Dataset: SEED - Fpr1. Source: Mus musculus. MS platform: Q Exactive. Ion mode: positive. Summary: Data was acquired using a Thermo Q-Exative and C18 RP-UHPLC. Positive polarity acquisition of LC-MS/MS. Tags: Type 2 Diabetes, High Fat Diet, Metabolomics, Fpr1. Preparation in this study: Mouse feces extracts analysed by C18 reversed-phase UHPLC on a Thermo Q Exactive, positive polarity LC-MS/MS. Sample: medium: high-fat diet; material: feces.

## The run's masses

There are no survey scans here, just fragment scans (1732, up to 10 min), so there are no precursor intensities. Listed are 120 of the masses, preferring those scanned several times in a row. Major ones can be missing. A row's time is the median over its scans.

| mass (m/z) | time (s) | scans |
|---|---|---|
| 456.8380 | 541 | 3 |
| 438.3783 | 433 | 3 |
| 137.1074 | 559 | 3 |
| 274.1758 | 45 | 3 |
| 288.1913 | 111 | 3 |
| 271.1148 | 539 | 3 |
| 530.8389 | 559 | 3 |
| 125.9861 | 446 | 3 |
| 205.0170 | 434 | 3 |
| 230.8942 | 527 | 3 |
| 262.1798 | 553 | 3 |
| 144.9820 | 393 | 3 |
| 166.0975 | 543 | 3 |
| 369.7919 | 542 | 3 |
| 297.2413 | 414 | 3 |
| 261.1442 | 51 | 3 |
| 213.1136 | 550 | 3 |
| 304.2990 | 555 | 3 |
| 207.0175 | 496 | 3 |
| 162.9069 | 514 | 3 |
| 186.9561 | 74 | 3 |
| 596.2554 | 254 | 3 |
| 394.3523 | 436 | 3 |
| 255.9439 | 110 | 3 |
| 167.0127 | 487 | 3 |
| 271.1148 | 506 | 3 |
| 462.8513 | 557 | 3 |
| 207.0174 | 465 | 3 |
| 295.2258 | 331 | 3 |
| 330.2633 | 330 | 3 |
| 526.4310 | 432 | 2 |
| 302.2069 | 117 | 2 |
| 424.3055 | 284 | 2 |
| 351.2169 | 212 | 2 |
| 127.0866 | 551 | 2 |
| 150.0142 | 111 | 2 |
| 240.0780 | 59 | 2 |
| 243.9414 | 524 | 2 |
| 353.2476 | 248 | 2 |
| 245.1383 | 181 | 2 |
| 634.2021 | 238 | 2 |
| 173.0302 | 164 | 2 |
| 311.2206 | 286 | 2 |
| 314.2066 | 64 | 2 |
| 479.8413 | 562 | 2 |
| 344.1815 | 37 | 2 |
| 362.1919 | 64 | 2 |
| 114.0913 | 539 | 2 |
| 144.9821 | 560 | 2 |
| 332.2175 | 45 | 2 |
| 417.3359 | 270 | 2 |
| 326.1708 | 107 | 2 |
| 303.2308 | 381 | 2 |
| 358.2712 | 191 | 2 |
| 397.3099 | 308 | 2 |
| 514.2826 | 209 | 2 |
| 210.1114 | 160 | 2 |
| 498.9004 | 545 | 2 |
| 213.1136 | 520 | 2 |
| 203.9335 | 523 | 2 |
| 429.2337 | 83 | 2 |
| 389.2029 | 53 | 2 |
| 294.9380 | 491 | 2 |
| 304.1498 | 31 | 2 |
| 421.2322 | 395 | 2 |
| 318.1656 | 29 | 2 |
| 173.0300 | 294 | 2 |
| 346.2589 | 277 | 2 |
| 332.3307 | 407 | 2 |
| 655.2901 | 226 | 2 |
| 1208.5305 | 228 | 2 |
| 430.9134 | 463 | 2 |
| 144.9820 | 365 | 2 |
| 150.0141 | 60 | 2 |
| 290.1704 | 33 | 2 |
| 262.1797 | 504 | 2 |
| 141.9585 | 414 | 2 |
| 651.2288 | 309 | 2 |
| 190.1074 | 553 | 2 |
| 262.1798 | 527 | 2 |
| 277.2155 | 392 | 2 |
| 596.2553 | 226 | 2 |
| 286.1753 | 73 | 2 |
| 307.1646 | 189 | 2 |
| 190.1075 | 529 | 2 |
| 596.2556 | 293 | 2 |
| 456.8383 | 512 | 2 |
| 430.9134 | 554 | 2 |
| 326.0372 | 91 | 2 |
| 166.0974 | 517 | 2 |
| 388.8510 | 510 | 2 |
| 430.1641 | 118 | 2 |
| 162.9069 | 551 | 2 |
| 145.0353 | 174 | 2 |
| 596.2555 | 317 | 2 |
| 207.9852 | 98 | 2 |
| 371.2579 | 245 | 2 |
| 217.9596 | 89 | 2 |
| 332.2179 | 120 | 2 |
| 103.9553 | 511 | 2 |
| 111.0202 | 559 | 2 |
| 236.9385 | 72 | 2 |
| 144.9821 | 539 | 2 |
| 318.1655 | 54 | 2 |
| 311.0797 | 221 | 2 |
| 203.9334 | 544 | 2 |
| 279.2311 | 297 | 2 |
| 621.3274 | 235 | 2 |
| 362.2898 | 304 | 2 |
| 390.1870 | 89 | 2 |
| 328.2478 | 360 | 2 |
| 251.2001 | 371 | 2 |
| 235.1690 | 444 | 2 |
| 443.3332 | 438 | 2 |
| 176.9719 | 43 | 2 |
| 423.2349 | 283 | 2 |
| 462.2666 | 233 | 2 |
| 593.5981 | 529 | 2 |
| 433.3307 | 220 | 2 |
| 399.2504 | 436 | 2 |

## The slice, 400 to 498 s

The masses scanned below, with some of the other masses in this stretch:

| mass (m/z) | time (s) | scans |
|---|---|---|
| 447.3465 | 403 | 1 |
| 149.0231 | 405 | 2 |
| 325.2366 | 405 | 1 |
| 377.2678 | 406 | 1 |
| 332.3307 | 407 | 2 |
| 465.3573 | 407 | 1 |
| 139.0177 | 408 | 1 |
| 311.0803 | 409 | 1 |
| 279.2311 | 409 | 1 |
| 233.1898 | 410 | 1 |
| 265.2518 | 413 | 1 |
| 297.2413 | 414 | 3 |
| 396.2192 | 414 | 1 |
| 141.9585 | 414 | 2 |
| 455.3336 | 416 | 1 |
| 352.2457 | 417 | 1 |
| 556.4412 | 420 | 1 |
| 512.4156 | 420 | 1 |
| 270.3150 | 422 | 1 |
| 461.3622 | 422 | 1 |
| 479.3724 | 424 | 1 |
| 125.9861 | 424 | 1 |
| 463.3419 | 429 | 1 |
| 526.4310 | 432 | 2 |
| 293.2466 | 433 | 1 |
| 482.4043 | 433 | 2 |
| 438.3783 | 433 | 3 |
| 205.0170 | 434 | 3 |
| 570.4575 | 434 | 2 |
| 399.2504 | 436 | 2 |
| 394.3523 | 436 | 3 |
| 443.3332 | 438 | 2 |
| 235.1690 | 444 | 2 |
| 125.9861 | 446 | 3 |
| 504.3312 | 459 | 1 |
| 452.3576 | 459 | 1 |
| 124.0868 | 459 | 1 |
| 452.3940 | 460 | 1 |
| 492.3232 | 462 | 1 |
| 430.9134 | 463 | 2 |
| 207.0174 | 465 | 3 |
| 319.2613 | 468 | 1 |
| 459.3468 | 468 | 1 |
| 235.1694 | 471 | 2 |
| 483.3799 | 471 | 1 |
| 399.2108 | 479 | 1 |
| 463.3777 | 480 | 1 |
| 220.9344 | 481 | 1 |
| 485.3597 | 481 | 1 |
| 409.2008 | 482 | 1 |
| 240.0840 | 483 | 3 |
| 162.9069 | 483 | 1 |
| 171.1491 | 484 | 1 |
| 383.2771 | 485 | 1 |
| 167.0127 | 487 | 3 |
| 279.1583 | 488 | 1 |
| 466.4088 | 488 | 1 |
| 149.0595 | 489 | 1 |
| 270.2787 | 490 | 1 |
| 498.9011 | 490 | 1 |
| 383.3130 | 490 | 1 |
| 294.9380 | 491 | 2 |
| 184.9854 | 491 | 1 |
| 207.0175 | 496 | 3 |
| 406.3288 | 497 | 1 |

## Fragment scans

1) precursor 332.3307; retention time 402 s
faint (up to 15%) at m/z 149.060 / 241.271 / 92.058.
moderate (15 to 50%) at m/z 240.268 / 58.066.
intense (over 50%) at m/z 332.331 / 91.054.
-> Likely Benzyl-dimethyl-tetradecylammonium, CCCCCCCCCCCCCC[N+](C)(C)Cc1ccccc1 or a close isomer (C23H42N, [M]+). Class: Benzene and substituted derivatives.
Peaks: 332.331 C23H42N+ (precursor); 240.268 C16H34N+; 91.054 C7H7+; 58.066 C3H8N+

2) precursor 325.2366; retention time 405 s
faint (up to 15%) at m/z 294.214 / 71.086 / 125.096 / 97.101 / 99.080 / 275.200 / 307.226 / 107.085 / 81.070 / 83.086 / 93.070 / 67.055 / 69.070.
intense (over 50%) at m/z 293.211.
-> A weak lead: FA 18:3;O2 methyl ester, C19H32O4, [M+H]+.
Peaks: 307.226 C19H31O3+; 293.211 C18H29O3+; 275.200 C18H27O2+; 125.096 C8H13O+; 107.085 C8H11+; 99.080 C6H11O+; 97.101 C7H13+; 81.070 C6H9+; 71.086 C5H11+

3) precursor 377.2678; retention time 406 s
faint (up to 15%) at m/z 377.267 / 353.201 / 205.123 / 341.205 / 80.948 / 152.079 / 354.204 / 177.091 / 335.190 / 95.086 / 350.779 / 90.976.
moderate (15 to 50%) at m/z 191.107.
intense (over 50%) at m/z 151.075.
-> [M+H]+ of C23H36O4; best candidate, uncertain: 9'-Carboxy-gamma-chromanol, Cc1c(O)cc2c(c1C)OC(C)(CCCC(C)CCCC(C)C(=O)O)CC2. Class: Benzopyrans. This scan alone may not settle the call.
Peaks: 377.267 C23H37O4+ (precursor); 205.123 C13H17O2+; 191.107 C12H15O2+; 151.075 C9H11O2+
Possible structures for C23H36O4 [M+H]+ (probability): 9'-Carboxy-gamma-chromanol, Cc1c(O)cc2c(c1C)OC(C)(CCCC(C)CCCC(C)C(=O)O)CC2, p=0.64; not listed, p=0.36

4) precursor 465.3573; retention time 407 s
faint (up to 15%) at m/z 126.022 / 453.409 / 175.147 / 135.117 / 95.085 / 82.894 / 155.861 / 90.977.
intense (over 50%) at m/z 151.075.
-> Best ion formula, uncertain: C28H49O5+.
Peaks: 175.147 C13H19+; 151.075 C9H11O2+; 135.117 C10H15+; 95.085 C7H11+
Possible structures for C28H48O5 [M+H]+ (probability): CCC(=O)C(C)CC(C)CC(C)CCCCC(O)C(CC(C)C)C(O)c1cc(O)cc(O)c1, p=0.11; CCC(=O)C(C)CC(C)CC(C)CCC(O)CC(O)C(Cc1cc(O)cc(O)c1)CC(C)C, p=0.04; not listed, p=0.85

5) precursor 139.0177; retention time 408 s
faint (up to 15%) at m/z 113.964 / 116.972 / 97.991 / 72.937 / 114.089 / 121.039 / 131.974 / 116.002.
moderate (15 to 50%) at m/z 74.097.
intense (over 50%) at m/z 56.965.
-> Likely inorganic or metal-containing ion.

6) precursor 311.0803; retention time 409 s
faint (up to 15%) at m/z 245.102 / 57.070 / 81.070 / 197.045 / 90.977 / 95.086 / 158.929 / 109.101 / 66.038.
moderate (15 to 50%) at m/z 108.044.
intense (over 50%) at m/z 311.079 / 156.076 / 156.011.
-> [M+H]+ of C12H14N4O4S; best candidate, uncertain: Sulfadimethoxine, COc1cc(NS(=O)(=O)c2ccc(N)cc2)nc(OC)n1.
Peaks: 311.079 C12H15N4O4S+ (precursor); 245.102 C12H13N4O2+; 156.076 C6H10N3O2+; 156.011 C6H6NO2S+; 109.101 C8H13+; 108.044 C6H6NO+; 95.086 C7H11+; 81.070 C6H9+; 57.070 C4H9+
Possible structures for C12H14N4O4S [M+H]+ (probability): Sulfadimethoxine, COc1cc(NS(=O)(=O)c2ccc(N)cc2)nc(OC)n1, p=0.52; sulphamoprine, COc1cc(OC)nc(NS(=O)(=O)c2ccc(N)cc2)n1, p=0.15; Sulfadoxine, COc1ncnc(NS(=O)(=O)c2ccc(N)cc2)c1OC, p=0.08; not listed, p=0.25

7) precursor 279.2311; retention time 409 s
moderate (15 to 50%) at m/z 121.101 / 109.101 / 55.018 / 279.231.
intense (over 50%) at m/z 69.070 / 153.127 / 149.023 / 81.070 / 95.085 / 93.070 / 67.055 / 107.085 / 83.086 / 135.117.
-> A weak lead: FA 18:2;O, C18H32O3, [M+H-H2O]+.
Peaks: 279.231 C18H31O2+ (precursor); 153.127 C10H17O+; 135.117 C10H15+; 121.101 C9H13+; 109.101 C8H13+; 107.085 C8H11+; 95.085 C7H11+; 93.070 C7H9+; 83.086 C6H11+; 81.070 C6H9+; 69.070 C5H9+; 67.055 C5H7+; 55.018 C3H3O+

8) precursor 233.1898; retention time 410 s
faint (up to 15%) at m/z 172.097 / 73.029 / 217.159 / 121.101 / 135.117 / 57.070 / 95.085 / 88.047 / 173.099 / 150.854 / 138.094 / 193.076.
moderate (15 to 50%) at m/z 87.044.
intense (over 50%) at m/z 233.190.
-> Composition C16H25O+; not identified further. This scan alone may not settle the call.

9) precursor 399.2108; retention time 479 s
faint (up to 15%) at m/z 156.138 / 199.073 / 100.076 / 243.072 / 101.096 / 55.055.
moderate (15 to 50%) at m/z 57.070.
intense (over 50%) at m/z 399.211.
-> Low-mass fragments fit 156.138 C9H18NO+, 100.076 C5H10NO+, 57.070 C4H9+. No formula scored well. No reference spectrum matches.

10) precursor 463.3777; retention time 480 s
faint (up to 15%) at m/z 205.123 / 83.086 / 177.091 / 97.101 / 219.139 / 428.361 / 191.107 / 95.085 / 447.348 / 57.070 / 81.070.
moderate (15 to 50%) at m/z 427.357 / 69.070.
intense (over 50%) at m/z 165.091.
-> [M+H]+ of C29H50O4; a weak lead is Cc1c(C)c2c(c(C)c1O)CCC(C)(CCCC(C)CCCC(C)(O)CCCC(C)(C)O)O2 or something close to it. Class: Prenol lipids.
Peaks: 447.348 C28H47O4+; 427.357 C29H47O2+; 219.139 C14H19O2+; 205.123 C13H17O2+; 191.107 C12H15O2+; 177.091 C11H13O2+; 165.091 C10H13O2+; 97.101 C7H13+; 95.085 C7H11+; 83.086 C6H11+; 69.070 C5H9+
Possible structures for C29H50O4 [M+H]+ (probability): Cc1c(C)c2c(c(C)c1O)CCC(C)(CCCC(C)CCCC(C)(O)CCCC(C)(C)O)O2, p=0.15; Cc1c(C)c2c(c(C)c1O)CCC(C)(CCCC(C)CC(O)CC(C)CCCC(C)(C)O)O2, p=0.05; not listed, p=0.80

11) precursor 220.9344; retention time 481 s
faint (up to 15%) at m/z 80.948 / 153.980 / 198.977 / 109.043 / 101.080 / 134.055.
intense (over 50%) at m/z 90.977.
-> Likely inorganic or metal-containing ion.

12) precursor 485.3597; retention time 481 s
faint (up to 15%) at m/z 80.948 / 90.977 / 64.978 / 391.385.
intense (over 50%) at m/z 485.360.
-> Appears at about the same time as scan 10, and together they fit one molecule, C29H50O4, as [M+H]+ there and [M+Na]+ here. The ion is then C29H50NaO4+.

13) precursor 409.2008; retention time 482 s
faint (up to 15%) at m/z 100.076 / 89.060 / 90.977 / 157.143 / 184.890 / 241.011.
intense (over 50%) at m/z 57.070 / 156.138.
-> [M+H]+ of C18H36N2O2S3; best candidate, uncertain: S-(dibutylcarbamoyldisulfanyl) N,N-dibutylcarbamothioate, CCCCN(CCCC)C(=O)SSSC(=O)N(CCCC)CCCC.
Peaks: 156.138 C9H18NO+; 100.076 C5H10NO+; 57.070 C4H9+
Possible structures for C18H36N2O2S3 [M+H]+ (probability): S-(dibutylcarbamoyldisulfanyl) N,N-dibutylcarbamothioate, CCCCN(CCCC)C(=O)SSSC(=O)N(CCCC)CCCC, p=0.66; not listed, p=0.34

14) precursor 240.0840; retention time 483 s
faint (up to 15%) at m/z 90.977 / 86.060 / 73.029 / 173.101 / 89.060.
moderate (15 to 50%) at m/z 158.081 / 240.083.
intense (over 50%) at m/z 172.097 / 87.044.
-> C9H15NNaO5+; most likely C9H15NO5 as [M+Na]+. No structure assigned. This ion alone may not settle the call.
Peaks: 240.083 C9H15NNaO5+ (precursor); 172.097 C8H14NO3+; 158.081 C7H12NO3+; 87.044 C4H7O2+; 86.060 C4H8NO+; 73.029 C3H5O2+

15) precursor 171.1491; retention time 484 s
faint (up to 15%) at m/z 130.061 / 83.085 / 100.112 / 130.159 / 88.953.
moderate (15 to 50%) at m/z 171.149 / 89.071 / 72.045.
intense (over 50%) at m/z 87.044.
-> C9H19N2O+; most likely C9H18N2O as [M+H]+. No structure assigned. Some main peaks are unassigned, so the spectrum may be mixed.

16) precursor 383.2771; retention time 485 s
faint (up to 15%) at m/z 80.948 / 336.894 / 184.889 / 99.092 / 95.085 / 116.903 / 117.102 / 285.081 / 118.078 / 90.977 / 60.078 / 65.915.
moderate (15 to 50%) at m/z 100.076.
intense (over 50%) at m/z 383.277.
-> Best ion formula, uncertain: C20H40NaO5+. This ion alone may not settle the call.

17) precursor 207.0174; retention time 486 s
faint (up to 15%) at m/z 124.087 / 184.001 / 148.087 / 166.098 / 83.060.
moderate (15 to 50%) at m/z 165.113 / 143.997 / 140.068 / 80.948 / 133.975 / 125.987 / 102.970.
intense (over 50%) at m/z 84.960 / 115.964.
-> Likely inorganic or metal-containing ion. This scan alone may not settle the call.

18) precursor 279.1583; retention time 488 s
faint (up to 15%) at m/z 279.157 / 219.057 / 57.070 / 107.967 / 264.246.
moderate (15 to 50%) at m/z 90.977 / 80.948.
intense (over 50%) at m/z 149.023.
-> [M+H]+ of C16H22O4; a weak lead is Dibutyl phthalate, CCCCOC(=O)c1ccccc1C(=O)OCCCC or something close to it. This scan alone may not settle the call.
Peaks: 279.157 C16H23O4+ (precursor); 149.023 C8H5O3+

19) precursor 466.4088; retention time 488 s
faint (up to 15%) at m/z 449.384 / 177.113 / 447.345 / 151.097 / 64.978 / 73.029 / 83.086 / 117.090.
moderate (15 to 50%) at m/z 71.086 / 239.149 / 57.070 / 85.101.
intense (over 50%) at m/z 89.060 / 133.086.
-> [M+NH4]+ of C25H52O6; a weak lead is CCCCCCCCCCCCCCCOCCOCCOCCOCCOCCO or something close to it. Class: Organooxygen compounds.
Peaks: 449.384 C25H53O6+; 239.149 C10H23O6+; 151.097 C6H15O4+; 85.101 C6H13+; 71.086 C5H11+; 57.070 C4H9+

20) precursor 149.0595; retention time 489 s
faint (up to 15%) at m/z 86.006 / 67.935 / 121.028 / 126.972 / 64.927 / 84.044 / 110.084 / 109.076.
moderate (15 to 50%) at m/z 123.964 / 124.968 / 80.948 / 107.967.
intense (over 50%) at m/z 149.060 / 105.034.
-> Best ion formula, uncertain: C9H9O2+.

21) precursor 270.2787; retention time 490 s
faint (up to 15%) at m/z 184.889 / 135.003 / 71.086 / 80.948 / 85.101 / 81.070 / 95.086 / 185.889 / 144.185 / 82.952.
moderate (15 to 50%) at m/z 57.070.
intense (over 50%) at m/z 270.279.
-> Best ion formula, uncertain: C17H36NO+.

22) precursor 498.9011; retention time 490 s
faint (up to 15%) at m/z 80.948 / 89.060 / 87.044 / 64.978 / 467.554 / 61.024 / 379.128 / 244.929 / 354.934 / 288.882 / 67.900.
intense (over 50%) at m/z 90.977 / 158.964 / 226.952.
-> Likely salt cluster ion.

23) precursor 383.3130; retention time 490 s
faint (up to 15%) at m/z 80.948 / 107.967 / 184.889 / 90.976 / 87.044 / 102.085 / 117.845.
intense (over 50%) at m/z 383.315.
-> Composition C21H44NaO4+; not identified further. This ion alone may not settle the call.

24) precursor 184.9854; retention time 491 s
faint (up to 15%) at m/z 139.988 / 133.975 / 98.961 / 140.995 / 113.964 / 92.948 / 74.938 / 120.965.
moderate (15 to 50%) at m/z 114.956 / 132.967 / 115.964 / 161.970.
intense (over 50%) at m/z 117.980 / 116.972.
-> Likely inorganic or metal-containing ion.

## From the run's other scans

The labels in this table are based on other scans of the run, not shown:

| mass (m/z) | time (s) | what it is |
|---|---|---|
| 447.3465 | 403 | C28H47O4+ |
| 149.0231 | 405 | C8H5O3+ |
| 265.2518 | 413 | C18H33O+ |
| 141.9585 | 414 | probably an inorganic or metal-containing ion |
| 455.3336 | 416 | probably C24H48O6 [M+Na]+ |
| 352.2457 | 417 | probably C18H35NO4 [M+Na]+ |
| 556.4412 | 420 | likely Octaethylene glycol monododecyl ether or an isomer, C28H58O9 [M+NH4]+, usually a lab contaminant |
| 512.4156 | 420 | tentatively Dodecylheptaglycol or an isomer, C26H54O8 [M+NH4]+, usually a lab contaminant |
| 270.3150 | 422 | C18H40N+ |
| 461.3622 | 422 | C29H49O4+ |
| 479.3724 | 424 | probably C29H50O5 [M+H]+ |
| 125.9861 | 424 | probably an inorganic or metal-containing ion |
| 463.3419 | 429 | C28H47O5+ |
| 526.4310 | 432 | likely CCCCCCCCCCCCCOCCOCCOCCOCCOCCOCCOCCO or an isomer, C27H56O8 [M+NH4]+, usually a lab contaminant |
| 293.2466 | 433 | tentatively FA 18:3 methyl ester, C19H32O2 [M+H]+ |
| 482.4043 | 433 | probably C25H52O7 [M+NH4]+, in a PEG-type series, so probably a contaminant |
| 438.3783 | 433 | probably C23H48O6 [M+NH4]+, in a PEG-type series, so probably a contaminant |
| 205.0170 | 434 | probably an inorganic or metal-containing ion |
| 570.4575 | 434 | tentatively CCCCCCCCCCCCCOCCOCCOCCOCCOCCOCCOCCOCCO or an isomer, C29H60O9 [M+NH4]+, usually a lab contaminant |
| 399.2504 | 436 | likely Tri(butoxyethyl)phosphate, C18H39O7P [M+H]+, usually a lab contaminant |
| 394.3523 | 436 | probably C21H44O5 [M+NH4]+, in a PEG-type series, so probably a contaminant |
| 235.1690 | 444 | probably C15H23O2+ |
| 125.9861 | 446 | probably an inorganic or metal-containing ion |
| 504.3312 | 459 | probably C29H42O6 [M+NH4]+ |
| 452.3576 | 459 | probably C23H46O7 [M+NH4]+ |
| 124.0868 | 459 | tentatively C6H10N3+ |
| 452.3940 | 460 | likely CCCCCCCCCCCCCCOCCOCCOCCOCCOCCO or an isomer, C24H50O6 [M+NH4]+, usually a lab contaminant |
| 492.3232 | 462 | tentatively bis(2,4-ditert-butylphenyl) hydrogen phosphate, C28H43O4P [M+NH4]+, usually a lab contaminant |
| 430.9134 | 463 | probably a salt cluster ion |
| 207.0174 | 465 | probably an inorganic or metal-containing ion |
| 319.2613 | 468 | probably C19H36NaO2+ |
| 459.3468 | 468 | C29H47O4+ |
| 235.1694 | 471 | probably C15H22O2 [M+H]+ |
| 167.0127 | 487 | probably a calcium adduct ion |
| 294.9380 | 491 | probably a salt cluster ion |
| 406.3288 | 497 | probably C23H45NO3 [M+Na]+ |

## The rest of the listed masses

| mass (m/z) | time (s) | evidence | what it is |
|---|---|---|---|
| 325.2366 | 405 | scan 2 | tentatively FA 18:3;O2 methyl ester, C19H32O4 [M+H]+ |
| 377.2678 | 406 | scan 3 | tentatively 9'-Carboxy-gamma-chromanol, C23H36O4 [M+H]+ |
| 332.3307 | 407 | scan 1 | likely Benzyl-dimethyl-tetradecylammonium or an isomer, C23H42N [M]+, usually a lab contaminant |
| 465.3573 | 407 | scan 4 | tentatively C28H49O5+ |
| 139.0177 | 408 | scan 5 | probably an inorganic or metal-containing ion |
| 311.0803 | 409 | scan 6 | tentatively Sulfadimethoxine, C12H14N4O4S [M+H]+, often an added standard |
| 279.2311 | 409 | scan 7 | tentatively FA 18:2;O, C18H32O3 [M+H-H2O]+ |
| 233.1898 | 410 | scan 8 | probably C16H25O+ |
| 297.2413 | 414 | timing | probably [M+H]+ of the molecule that gives 279.2311 (tentatively FA 18:2;O) |
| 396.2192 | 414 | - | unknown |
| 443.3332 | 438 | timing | probably [M+Na]+ of the molecule that gives 438.3783 (C23H48O6), in a PEG-type series, so probably a contaminant |
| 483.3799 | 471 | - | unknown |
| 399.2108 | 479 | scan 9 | unknown |
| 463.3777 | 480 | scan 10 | tentatively Cc1c(C)c2c(c(C)c1O)CCC(C)(CCCC(C)CCCC(C)(O)CCCC(C)(C)O)O2 or an isomer, C29H50O4 [M+H]+ |
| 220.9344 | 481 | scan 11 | probably an inorganic or metal-containing ion |
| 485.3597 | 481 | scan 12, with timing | probably [M+Na]+ of the molecule that gives 463.3777 (C29H50O4) |
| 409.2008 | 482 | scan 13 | tentatively S-(dibutylcarbamoyldisulfanyl) N,N-dibutylcarbamothioate, C18H36N2O2S3 [M+H]+, usually a lab contaminant |
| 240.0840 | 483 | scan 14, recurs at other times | probably C9H15NO5 [M+Na]+ (perhaps background, or a peak's tail) |
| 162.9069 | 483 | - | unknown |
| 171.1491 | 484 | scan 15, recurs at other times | probably C9H18N2O [M+H]+ (the spectrum may be mixed) (perhaps background, or a peak's tail) |
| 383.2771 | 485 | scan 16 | tentatively C20H40NaO5+ |
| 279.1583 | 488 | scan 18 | tentatively Dibutyl phthalate or an isomer, C16H22O4 [M+H]+, usually a lab contaminant |
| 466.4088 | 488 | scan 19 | tentatively CCCCCCCCCCCCCCCOCCOCCOCCOCCOCCO or an isomer, C25H52O6 [M+NH4]+, usually a lab contaminant |
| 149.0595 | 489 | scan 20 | tentatively C9H9O2+ |
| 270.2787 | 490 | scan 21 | tentatively C17H36NO+ |
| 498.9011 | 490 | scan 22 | probably a salt cluster ion |
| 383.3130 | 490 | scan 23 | probably C21H44NaO4+ |
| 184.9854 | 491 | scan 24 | probably an inorganic or metal-containing ion |
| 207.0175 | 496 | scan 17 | probably an inorganic or metal-containing ion |

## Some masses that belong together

- At 409 s, 2 masses probably come from one molecule, tentatively FA 18:2;O (C18H32O3): 279.2311 [M+H-H2O]+ and 297.2413 [M+H]+.
- At 433 s, 2 masses probably come from one molecule, C23H48O6, in a PEG-type series, so probably a contaminant: 438.3783 [M+NH4]+ and 443.3332 [M+Na]+.
- At 480 s, 2 masses probably come from one molecule, tentatively Cc1c(C)c2c(c(C)c1O)CCC(C)(CCCC(C)CCCC(C)(O)CCCC(C)(C)O)O2 or an isomer (C29H50O4): 463.3777 [M+H]+ and 485.3597 [M+Na]+.